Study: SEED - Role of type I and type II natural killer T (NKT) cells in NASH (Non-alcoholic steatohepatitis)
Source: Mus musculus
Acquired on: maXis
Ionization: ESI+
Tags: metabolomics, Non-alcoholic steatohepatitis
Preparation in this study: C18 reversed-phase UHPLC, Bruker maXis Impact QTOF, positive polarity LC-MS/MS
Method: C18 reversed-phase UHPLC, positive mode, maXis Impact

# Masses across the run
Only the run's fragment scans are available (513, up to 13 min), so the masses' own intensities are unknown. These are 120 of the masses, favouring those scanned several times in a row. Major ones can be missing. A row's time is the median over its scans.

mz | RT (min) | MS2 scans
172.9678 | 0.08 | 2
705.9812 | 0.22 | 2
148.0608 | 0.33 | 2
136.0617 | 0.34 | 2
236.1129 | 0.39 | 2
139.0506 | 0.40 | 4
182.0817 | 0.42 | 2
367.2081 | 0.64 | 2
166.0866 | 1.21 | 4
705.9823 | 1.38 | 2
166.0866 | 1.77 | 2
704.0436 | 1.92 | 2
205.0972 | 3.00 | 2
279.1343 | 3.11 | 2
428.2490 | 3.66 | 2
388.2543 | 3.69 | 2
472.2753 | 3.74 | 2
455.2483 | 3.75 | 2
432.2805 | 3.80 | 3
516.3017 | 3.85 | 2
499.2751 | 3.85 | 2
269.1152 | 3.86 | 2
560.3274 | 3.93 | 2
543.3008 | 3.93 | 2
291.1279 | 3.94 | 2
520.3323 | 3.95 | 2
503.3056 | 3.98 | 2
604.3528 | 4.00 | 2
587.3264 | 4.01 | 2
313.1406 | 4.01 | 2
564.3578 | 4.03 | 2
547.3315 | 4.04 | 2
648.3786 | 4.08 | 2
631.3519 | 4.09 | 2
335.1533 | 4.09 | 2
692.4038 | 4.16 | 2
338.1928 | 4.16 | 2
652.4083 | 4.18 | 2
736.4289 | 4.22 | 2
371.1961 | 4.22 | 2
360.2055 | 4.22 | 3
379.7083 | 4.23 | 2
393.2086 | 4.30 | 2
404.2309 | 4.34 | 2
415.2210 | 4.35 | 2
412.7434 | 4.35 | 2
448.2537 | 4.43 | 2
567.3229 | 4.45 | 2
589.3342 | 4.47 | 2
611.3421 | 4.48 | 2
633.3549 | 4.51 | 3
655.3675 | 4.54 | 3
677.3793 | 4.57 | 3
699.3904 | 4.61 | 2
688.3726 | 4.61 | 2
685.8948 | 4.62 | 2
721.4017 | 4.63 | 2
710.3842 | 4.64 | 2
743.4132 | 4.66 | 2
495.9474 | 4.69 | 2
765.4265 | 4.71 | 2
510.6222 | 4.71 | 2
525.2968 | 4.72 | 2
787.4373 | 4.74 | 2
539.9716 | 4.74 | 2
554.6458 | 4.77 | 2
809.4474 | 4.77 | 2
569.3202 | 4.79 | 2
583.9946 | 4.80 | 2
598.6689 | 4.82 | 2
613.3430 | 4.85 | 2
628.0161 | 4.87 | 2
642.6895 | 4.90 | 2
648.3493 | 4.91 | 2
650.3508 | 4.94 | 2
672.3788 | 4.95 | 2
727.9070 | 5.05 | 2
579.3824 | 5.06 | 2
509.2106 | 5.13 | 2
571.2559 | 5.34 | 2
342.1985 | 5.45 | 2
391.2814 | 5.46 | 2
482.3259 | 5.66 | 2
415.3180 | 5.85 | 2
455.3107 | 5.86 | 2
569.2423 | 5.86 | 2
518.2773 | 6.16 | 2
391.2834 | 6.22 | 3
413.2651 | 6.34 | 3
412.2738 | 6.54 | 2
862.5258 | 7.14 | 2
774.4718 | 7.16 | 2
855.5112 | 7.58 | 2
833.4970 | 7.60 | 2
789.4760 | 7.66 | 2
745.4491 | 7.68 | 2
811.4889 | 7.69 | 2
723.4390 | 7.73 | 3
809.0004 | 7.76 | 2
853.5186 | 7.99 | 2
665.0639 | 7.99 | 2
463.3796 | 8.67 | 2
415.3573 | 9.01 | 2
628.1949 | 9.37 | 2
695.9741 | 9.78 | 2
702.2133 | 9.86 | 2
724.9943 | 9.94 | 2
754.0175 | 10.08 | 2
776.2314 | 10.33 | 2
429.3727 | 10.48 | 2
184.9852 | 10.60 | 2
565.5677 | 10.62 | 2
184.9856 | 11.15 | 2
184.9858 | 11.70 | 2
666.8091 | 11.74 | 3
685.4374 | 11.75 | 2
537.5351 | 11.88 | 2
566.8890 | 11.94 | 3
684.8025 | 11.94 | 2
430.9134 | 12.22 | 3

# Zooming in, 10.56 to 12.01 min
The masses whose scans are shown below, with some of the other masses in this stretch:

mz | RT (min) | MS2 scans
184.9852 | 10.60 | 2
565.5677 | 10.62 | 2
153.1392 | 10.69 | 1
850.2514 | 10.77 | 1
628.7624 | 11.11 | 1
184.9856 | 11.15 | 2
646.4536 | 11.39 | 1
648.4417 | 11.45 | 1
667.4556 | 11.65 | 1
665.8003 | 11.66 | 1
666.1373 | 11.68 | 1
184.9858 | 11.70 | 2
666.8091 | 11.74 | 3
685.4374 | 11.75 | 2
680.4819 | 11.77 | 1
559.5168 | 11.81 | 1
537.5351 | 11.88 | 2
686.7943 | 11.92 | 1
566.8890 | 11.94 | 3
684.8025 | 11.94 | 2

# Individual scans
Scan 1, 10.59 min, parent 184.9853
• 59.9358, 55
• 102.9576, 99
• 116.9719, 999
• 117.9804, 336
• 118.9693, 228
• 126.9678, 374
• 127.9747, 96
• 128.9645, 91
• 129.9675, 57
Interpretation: Reads as inorganic or metal-containing ion. Estimated probability 0.80.

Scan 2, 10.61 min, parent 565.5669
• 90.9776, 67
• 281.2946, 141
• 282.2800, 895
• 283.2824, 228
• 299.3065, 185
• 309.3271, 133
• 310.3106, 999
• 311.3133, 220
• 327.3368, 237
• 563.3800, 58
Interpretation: [M+H]+ of C36H72N2O2; probably N-[2-(hexadecanoylamino)ethyl]octadecanamide, CCCCCCCCCCCCCCCCCC(=O)NCCNC(=O)CCCCCCCCCCCCCCC or a near isomer. Estimated probability 0.73.
Peak formulas, by exact mass:
  327.3368: C20H43N2O+
  310.3106: C20H40NO+
  309.3271: C20H41N2+
  299.3065: C18H39N2O+
  282.2800: C18H36NO+
  281.2946: C18H37N2+

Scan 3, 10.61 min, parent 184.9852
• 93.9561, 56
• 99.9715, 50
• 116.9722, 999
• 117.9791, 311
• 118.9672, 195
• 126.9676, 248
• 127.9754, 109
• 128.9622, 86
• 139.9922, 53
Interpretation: Reads as inorganic or metal-containing ion. Estimated probability 0.80.

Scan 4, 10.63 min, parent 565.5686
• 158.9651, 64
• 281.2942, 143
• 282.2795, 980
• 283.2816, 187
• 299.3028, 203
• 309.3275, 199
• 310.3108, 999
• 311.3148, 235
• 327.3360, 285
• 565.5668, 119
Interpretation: [M+H]+ of C36H72N2O2; probably N-[2-(hexadecanoylamino)ethyl]octadecanamide, CCCCCCCCCCCCCCCCCC(=O)NCCNC(=O)CCCCCCCCCCCCCCC or a near isomer. Estimated probability 0.73.
Peak formulas, by exact mass:
  565.5668: precursor
  327.3360: C20H43N2O+
  310.3108: C20H40NO+
  309.3275: C20H41N2+
  299.3028: C18H39N2O+
  282.2795: C18H36NO+
  281.2942: C18H37N2+

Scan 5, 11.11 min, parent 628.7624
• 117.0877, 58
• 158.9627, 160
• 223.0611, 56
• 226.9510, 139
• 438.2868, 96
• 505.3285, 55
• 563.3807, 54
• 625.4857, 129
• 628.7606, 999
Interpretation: Reads as inorganic or metal-containing ion. A better scan would help confirm this. Estimated probability 0.78.

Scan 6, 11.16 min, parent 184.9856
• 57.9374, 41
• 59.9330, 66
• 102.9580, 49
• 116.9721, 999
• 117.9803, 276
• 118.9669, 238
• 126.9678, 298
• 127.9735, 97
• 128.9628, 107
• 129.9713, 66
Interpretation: Reads as inorganic or metal-containing ion. Estimated probability 0.80.

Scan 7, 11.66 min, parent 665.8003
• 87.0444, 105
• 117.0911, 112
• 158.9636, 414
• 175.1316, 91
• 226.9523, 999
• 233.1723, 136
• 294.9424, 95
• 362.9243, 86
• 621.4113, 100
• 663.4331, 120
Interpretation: Reads as inorganic or metal-containing ion. A better scan would help confirm this. Estimated probability 0.68.

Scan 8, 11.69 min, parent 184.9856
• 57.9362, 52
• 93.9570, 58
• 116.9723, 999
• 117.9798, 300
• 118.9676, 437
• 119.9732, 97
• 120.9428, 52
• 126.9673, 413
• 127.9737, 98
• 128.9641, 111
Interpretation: Reads as inorganic or metal-containing ion. Estimated probability 0.80.

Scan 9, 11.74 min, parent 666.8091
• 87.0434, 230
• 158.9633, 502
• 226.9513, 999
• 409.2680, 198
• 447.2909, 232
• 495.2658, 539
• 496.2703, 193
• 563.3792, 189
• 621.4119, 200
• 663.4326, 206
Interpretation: Reads as inorganic or metal-containing ion. A better scan would help confirm this. Estimated probability 0.72.

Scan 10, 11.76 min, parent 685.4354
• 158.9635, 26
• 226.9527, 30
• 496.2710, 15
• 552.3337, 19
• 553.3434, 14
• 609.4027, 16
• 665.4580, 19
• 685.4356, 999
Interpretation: Tentative composition C42H63NaO4P+. Another ion of the same compound would help confirm this.

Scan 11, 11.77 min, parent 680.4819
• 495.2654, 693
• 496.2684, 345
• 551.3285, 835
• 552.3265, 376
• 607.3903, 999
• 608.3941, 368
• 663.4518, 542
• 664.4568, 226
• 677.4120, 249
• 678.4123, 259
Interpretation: Tentative composition C42H67NO4P+. Estimated probability 0.86.
Peak formulas, by exact mass:
  663.4518: C42H64O4P+ (NH3 lost)
  607.3903: C38H56O4P+ (C4H11N lost)
  552.3265: C33H47NO4P+ (C9H20 lost)
  551.3285: C34H48O4P+ (C8H19N lost)
  495.2654: C30H40O4P+ (C12H27N lost)

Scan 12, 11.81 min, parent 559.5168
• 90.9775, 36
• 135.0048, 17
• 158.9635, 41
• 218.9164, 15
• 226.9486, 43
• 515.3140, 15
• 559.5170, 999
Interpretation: The ion is C34H68N2NaO2+. Another ion of the same compound would help confirm this.

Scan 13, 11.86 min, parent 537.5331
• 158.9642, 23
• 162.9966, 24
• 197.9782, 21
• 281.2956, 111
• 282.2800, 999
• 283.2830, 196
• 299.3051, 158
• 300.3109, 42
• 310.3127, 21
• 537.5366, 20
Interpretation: [M+H]+ of C34H68N2O2; a weak lead is N-[2-(hexadecanoylamino)ethyl]hexadecanamide, CCCCCCCCCCCCCCCC(=O)NCCNC(=O)CCCCCCCCCCCCCCC or something close to it. Estimated probability 0.68. Likely class: Fatty Acyls.
Peak formulas, by exact mass:
  537.5366: precursor
  299.3051: C18H39N2O+
  282.2800: C18H36NO+
  281.2956: C18H37N2+

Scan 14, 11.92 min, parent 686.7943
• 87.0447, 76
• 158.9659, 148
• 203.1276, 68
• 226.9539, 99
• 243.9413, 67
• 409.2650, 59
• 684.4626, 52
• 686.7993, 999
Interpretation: Reads as inorganic or metal-containing ion. Estimated probability 0.80.

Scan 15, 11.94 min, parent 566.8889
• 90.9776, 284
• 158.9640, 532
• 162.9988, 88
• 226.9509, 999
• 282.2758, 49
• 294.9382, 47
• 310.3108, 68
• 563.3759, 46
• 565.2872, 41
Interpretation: Reads as salt cluster ion. Estimated probability 0.80.

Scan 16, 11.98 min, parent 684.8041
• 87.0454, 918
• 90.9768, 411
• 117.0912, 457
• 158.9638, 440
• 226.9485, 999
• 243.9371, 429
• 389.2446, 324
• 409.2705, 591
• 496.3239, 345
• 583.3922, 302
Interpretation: Reads as inorganic or metal-containing ion. A better scan would help confirm this. Estimated probability 0.78.

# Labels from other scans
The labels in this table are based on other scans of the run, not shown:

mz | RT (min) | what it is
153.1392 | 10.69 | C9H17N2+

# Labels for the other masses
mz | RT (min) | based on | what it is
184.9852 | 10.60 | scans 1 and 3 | probably an inorganic or metal-containing ion
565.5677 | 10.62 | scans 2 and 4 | likely N-[2-(hexadecanoylamino)ethyl]octadecanamide or an isomer, C36H72N2O2 [M+H]+, usually a lab contaminant
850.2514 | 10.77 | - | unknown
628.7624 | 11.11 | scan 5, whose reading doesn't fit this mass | unknown
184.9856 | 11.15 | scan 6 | probably an inorganic or metal-containing ion
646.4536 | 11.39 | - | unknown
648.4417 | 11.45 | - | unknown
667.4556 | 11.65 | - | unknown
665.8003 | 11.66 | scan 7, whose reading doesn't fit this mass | unknown
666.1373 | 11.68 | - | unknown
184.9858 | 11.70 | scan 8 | probably an inorganic or metal-containing ion
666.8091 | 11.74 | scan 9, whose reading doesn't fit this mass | unknown
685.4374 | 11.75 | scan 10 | tentatively C42H63NaO4P+
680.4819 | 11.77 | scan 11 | tentatively C42H67NO4P+
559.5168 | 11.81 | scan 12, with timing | probably [M+Na]+ of the molecule that gives 537.5351 (tentatively N-[2-(hexadecanoylamino)ethyl]hexadecanamide or an isomer), usually a lab contaminant
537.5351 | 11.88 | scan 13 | tentatively N-[2-(hexadecanoylamino)ethyl]hexadecanamide or an isomer, C34H68N2O2 [M+H]+, usually a lab contaminant
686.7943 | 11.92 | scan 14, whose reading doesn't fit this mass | unknown
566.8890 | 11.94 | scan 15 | probably a salt cluster ion
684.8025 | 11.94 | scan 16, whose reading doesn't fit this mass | unknown

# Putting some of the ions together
- At 11.88 min, 2 masses probably come from one molecule, tentatively N-[2-(hexadecanoylamino)ethyl]hexadecanamide or an isomer (C34H68N2O2), usually a lab contaminant: 537.5351 [M+H]+ and 559.5168 [M+Na]+.